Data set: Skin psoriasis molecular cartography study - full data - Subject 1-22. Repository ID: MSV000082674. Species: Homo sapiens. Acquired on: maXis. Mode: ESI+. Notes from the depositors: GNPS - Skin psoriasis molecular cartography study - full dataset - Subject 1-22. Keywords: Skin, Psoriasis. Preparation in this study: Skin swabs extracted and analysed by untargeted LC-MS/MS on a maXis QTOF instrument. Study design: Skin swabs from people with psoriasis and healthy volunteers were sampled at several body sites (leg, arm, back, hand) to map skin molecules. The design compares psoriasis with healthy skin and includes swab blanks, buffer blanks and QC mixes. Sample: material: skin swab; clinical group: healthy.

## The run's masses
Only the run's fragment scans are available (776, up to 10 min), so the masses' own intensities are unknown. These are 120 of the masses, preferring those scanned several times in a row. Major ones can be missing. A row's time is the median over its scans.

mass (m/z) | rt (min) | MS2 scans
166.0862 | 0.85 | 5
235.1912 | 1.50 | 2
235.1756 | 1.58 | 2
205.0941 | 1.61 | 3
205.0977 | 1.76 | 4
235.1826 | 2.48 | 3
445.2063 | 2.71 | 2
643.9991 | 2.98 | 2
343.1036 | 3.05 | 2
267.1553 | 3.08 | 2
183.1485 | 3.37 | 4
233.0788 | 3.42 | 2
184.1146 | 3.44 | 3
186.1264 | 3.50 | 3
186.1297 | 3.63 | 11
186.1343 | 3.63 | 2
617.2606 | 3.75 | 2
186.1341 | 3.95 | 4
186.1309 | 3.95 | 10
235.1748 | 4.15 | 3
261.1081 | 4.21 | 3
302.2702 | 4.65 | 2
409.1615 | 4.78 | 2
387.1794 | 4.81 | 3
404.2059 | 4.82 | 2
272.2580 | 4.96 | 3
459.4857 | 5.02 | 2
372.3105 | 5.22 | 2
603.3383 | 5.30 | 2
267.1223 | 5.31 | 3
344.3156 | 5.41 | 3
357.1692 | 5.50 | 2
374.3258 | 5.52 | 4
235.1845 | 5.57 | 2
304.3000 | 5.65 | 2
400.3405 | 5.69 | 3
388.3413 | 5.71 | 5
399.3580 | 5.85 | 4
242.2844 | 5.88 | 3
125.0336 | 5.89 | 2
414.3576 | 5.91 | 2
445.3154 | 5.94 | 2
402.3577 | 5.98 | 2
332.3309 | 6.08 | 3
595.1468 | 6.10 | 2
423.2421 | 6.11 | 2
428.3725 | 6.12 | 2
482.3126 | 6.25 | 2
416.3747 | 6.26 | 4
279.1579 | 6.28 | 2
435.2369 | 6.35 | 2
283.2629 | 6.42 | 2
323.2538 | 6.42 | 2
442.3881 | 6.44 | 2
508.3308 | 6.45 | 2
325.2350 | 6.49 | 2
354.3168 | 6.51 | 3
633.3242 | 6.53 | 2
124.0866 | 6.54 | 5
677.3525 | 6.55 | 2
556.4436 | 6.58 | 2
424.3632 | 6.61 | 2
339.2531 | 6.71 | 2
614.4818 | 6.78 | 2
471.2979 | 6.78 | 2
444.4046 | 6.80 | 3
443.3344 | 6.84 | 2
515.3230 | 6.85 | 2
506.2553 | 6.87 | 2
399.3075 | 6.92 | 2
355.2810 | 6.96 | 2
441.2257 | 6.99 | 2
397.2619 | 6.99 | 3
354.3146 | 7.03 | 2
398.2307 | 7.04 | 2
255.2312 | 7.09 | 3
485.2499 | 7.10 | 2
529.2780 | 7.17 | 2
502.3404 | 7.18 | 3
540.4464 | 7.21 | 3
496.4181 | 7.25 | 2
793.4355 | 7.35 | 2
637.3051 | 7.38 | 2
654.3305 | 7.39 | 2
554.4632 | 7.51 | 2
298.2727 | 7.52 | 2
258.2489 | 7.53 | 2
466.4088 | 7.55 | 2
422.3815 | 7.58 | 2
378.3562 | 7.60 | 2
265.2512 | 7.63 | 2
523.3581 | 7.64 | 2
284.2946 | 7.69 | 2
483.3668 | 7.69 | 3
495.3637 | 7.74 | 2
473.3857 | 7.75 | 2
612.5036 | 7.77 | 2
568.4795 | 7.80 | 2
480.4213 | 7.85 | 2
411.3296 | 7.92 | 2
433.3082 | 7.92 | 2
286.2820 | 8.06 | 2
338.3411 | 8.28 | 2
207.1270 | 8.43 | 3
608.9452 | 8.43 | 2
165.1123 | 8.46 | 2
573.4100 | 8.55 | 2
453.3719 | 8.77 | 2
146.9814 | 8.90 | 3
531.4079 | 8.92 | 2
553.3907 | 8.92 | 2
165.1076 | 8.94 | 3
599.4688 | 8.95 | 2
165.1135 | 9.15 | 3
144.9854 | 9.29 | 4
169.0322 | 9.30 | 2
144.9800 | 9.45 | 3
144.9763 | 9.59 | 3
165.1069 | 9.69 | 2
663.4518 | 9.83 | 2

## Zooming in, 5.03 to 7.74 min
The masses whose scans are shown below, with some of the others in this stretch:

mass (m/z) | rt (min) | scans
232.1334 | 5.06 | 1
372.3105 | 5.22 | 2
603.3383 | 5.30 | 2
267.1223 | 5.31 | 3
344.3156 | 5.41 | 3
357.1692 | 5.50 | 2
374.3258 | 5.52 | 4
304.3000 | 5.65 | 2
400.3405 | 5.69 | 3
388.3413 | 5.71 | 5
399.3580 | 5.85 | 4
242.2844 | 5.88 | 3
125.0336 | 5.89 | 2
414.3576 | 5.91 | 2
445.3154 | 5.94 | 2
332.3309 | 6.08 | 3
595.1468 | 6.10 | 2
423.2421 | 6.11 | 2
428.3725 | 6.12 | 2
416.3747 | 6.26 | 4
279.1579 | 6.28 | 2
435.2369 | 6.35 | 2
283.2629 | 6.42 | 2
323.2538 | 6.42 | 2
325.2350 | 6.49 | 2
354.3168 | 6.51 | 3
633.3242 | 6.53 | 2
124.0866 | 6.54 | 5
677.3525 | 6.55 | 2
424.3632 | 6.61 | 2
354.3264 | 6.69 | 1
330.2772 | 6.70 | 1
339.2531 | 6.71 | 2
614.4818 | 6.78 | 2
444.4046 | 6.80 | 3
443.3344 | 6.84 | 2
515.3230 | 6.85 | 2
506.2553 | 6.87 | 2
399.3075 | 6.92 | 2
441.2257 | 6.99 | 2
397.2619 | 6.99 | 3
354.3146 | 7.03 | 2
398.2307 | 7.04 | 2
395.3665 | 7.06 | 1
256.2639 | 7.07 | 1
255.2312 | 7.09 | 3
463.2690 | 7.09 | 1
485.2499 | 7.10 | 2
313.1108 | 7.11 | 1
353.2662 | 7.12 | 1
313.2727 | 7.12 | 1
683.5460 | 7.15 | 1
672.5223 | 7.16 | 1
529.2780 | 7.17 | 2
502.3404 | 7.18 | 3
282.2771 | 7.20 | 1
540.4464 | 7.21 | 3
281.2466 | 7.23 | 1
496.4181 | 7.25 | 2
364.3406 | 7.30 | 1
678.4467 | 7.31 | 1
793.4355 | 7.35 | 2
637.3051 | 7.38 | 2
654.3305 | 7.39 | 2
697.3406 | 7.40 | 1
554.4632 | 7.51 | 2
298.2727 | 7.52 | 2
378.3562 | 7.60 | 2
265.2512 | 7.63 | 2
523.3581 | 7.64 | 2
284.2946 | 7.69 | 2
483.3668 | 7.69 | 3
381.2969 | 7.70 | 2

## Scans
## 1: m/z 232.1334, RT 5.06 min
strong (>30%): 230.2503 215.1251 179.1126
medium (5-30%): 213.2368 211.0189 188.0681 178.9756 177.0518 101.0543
Ion formula probably C14H18NO2+.

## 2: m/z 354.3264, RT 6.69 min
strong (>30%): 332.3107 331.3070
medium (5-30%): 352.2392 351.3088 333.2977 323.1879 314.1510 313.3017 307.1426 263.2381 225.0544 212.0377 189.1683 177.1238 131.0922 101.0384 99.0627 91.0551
By mass alone: 101.0384 C8H5+, 91.0551 C7H7+. Commonly read as 91.0551 (benzyl or tropylium), though other structures fit. No formula scored well. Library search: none.

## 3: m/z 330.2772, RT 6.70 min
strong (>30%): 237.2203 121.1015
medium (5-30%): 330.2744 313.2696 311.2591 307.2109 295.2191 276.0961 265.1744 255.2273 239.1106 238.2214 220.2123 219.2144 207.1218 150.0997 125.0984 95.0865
Candidate ion formulas, none certain: C22H36NO+ 0.77. Under C22H36NO+: assigned ions: 237.2203 C16H29O+, 121.1015 C9H13+, 95.0865 C7H11+. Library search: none.

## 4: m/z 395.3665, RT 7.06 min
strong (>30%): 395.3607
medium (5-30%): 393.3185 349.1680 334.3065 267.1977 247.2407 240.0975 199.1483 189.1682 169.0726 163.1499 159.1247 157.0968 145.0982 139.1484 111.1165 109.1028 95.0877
By mass alone: 139.1484 C10H19+, 111.1165 C8H15+. No formula scored well. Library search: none.

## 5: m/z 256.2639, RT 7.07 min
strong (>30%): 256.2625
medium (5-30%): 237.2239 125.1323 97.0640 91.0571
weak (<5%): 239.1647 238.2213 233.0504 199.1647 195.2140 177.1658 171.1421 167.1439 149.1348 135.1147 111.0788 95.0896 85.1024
Ion formula probably C16H34NO+. This scan alone may not settle the call.

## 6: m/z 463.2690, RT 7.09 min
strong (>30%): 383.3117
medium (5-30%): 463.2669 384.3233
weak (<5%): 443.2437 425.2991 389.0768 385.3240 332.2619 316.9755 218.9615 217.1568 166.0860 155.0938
[M+Na]+ of C21H44O7S; a weak lead is 2-[2-(2-pentadecoxyethoxy)ethoxy]ethyl hydrogen sulfate, CCCCCCCCCCCCCCCOCCOCCOCCOS(=O)(=O)O or something close to it. Estimated probability 0.69. Class: Organic sulfuric acids and derivatives.
Annotated peaks: 383.3117 = C21H44NaO4+ (loss of SO3); 463.2669 = precursor

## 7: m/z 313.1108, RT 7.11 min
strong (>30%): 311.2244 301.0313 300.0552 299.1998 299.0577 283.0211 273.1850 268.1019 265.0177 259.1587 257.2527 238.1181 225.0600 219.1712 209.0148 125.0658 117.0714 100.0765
Likely siloxane background ion. This scan alone may not settle the call. Estimated probability 0.90.

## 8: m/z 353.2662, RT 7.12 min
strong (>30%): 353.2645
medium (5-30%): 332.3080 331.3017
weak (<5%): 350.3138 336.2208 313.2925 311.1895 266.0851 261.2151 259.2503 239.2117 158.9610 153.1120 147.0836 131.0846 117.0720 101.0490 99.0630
The ion is C19H38NaO4+. This ion alone may not settle the call.

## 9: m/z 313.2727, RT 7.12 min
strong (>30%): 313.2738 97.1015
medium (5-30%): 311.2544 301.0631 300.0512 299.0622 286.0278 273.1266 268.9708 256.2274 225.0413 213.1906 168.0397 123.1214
Ion formula probably C19H37O3+. Some main peaks are unassigned, so the spectrum may be mixed.

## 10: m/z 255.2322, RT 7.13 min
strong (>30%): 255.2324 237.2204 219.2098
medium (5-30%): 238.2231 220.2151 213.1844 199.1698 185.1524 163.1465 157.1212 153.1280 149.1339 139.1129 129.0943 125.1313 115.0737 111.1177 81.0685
A weak lead: FA 16:1, C16H30O2, [M+H]+. Estimated probability 0.66.
Annotated peaks: 111.1177 = C8H15+ (loss of C8H16O2); 125.1313 = C9H17+ (loss of C7H14O2); 153.1280 = C10H17O+ (loss of C6H14O); 157.1212 = C9H17O2+ (loss of C7H14); 185.1524 = C11H21O2+ (loss of C5H10); 199.1698 = C12H23O2+ (loss of C4H8); 213.1844 = C13H25O2+ (loss of C3H6); 219.2098 = C16H27+ (loss of 2 H2O); 237.2204 = C16H29O+ (loss of H2O); 255.2324 = precursor

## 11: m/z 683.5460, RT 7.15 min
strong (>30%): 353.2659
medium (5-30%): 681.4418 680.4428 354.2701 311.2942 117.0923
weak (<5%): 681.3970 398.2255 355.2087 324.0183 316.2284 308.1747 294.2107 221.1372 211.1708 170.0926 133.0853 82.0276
Ion formula probably C38H76NaO8+. This scan alone may not settle the call. Estimated probability 0.87.
Annotated peaks: 311.2942 = C20H39O2+

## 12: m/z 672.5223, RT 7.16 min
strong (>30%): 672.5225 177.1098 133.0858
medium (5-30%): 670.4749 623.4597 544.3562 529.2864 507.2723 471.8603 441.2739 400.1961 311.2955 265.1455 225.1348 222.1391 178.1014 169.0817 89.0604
Ion formula probably C34H74NO11+. This scan alone may not settle the call.

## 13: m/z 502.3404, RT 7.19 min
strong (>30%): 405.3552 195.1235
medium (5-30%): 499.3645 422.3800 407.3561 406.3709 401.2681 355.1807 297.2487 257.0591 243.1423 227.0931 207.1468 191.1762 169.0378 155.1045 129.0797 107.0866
[M+NH4]+ of C23H48O8S; a weak lead is CCCCCCCCCCCCCCCOCCOCCOCCOCCOS(=O)(=O)O or something close to it. Estimated probability 0.58. Class: Organic sulfuric acids and derivatives. This scan alone may not settle the call.
Annotated peaks: 107.0866 = C8H11+; 195.1235 = C8H19O5+; 227.0931 = C8H19O5S+; 243.1423 = C13H23O2S+; 405.3552 = C23H49O5+ (loss of H3NO3S)

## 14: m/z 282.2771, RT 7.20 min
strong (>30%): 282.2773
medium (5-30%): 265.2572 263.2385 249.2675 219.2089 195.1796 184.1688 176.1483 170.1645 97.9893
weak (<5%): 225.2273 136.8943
The ion is C18H36NO+. This scan alone may not settle the call.

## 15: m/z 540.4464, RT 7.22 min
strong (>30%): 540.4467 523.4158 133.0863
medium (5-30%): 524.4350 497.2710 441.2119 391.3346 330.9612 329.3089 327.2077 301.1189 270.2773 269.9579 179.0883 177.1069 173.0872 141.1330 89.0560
Ion formula probably C28H62NO8+. This scan alone may not settle the call.

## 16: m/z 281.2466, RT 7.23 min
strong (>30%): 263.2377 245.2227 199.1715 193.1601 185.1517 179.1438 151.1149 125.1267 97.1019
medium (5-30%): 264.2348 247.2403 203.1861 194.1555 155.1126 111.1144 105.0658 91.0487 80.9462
Likely formula C18H32O2 ([M+H]+, ion C18H33O2+). Some main peaks are unassigned, so the spectrum may be mixed.

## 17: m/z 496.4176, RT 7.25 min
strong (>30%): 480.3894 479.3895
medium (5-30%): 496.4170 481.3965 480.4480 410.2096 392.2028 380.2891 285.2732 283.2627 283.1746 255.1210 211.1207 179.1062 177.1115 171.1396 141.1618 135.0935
Ion formula probably C26H58NO7+. This scan alone may not settle the call.

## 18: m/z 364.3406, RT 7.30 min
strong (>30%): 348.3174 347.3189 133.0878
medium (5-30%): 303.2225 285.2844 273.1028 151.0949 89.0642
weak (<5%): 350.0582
The ion is C20H46NO4+. This scan alone may not settle the call.

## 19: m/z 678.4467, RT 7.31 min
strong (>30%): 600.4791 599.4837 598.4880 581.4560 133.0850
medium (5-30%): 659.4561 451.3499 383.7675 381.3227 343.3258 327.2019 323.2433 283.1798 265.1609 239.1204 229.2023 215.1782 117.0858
Ion formula probably C31H68NO12S+. This ion alone may not settle the call.

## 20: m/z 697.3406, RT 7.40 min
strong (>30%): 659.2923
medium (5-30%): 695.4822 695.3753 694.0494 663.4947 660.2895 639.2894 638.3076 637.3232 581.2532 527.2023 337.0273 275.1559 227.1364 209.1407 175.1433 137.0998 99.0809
Losses from the precursor: C2H4O2 to 637.3232. By mass alone: 99.0809 C6H11O+. No formula scored well. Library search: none.

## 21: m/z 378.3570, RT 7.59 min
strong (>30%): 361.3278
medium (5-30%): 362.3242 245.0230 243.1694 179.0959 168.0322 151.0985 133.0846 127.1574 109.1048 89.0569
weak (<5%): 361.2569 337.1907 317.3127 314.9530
The ion is C21H48NO4+. This scan alone may not settle the call.

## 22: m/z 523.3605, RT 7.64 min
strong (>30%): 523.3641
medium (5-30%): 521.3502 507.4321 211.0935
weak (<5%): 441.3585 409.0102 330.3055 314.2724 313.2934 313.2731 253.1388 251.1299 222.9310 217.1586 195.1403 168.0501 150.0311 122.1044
The ion is C28H52NaO7+. This scan alone may not settle the call.

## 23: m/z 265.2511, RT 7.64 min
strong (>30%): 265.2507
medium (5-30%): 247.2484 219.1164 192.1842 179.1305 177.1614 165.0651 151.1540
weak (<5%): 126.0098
The ion is C18H33O+. This scan alone may not settle the call.

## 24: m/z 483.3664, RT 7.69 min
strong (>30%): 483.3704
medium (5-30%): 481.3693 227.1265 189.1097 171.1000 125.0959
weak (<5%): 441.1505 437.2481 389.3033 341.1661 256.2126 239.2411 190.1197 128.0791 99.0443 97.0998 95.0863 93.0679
The ion is C28H51O6+. Possibly formed in the source.

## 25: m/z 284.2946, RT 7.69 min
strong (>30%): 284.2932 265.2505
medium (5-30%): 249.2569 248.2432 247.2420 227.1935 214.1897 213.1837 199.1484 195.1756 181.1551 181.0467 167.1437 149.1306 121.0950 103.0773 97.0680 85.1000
Ion formula probably C18H38NO+.

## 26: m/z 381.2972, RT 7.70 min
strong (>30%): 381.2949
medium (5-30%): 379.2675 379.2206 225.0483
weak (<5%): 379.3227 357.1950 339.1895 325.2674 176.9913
The ion is C21H42NaO4+. This ion alone may not settle the call.

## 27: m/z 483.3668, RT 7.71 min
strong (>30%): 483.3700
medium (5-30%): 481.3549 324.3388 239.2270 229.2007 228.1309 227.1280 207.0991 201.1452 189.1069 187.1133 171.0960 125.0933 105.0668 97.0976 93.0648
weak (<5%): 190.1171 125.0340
The ion is C28H51O6+. Possibly formed in the source.

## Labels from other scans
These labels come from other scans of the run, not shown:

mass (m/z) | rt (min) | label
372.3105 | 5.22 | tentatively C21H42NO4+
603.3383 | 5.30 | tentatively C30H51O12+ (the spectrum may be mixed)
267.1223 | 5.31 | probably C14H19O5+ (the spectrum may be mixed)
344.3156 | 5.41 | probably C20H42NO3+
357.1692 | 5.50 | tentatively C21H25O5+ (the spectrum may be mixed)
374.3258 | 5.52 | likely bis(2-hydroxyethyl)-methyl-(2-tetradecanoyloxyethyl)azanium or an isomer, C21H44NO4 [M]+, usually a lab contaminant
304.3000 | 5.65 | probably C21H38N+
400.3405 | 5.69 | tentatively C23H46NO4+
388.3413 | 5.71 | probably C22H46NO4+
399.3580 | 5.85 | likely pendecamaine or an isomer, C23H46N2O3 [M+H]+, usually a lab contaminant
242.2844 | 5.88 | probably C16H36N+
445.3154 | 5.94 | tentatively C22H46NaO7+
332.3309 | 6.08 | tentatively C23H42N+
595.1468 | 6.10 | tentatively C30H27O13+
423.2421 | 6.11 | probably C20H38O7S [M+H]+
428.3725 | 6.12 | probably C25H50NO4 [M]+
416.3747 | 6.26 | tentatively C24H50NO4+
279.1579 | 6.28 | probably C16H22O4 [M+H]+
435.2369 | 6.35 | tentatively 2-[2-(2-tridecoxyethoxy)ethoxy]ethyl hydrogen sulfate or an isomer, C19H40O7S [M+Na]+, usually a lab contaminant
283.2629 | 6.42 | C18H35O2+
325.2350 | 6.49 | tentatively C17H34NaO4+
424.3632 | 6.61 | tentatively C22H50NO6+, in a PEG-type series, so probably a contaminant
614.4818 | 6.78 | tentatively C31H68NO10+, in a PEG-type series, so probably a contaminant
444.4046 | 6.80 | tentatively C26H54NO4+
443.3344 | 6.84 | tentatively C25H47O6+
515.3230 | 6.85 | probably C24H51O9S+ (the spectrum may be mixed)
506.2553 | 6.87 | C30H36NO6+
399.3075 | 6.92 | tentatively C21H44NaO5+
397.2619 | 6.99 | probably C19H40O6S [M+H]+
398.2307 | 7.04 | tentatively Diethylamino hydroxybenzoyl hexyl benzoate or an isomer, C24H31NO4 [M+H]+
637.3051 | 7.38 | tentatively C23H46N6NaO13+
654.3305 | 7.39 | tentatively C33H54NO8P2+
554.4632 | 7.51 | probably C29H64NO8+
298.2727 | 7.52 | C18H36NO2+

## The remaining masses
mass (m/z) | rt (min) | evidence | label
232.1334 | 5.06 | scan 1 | tentatively C14H18NO2+
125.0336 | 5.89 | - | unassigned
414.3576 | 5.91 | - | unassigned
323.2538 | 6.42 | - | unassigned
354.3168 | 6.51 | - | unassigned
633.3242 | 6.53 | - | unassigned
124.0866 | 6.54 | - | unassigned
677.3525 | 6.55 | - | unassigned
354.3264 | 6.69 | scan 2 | unassigned
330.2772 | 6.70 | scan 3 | unassigned
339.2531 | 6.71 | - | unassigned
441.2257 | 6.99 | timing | probably [M+2Na-H]+ of the molecule that gives 397.2619 (C19H40O6S)
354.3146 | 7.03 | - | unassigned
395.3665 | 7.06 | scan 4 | unassigned
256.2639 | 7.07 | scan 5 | tentatively C16H34NO+
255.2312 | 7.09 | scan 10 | tentatively FA 16:1, C16H30O2 [M+H]+
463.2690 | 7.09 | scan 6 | tentatively 2-[2-(2-pentadecoxyethoxy)ethoxy]ethyl hydrogen sulfate or an isomer, C21H44O7S [M+Na]+, usually a lab contaminant
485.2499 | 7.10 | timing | probably [M+2Na-H]+ of the molecule that gives 463.2690 (C21H44O7S), usually a lab contaminant
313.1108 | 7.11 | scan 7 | probably a siloxane background ion
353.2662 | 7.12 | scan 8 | probably C19H38NaO4+
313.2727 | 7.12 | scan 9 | tentatively C19H37O3+ (the spectrum may be mixed)
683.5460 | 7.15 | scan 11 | tentatively C38H76NaO8+
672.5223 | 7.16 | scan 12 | tentatively C34H74NO11+
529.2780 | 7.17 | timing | probably [M+2Na-H]+ of the molecule that gives 502.3404 (tentatively CCCCCCCCCCCCCCCOCCOCCOCCOCCOS(=O)(=O)O or an isomer), usually a lab contaminant
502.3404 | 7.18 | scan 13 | tentatively CCCCCCCCCCCCCCCOCCOCCOCCOCCOS(=O)(=O)O or an isomer, C23H48O8S [M+NH4]+, usually a lab contaminant
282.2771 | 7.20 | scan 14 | probably C18H36NO+
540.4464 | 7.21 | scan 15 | tentatively C28H62NO8+
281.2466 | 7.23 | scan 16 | probably C18H32O2 [M+H]+ (the spectrum may be mixed)
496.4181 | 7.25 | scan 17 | tentatively C26H58NO7+
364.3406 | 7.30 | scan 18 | probably C20H46NO4+
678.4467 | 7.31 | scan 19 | tentatively C31H68NO12S+
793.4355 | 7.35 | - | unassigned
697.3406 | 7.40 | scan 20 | unassigned
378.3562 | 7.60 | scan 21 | probably C21H48NO4+
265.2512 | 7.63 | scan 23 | probably C18H33O+
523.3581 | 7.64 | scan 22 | probably C28H52NaO7+
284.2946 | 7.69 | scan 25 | tentatively C18H38NO+
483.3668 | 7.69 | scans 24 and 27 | probably C28H51O6+
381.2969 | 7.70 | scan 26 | probably C21H42NaO4+

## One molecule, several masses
- At 6.99 min, 2 masses probably come from one molecule, C19H40O6S: 397.2619 [M+H]+ and 441.2257 [M+2Na-H]+.
- At 7.09 min, 2 masses probably come from one molecule, tentatively 2-[2-(2-pentadecoxyethoxy)ethoxy]ethyl hydrogen sulfate or an isomer (C21H44O7S), usually a lab contaminant: 463.2690 [M+Na]+ and 485.2499 [M+2Na-H]+.
- At 7.18 min, 2 masses probably come from one molecule, tentatively CCCCCCCCCCCCCCCOCCOCCOCCOCCOS(=O)(=O)O or an isomer (C23H48O8S), usually a lab contaminant: 502.3404 [M+NH4]+ and 529.2780 [M+2Na-H]+.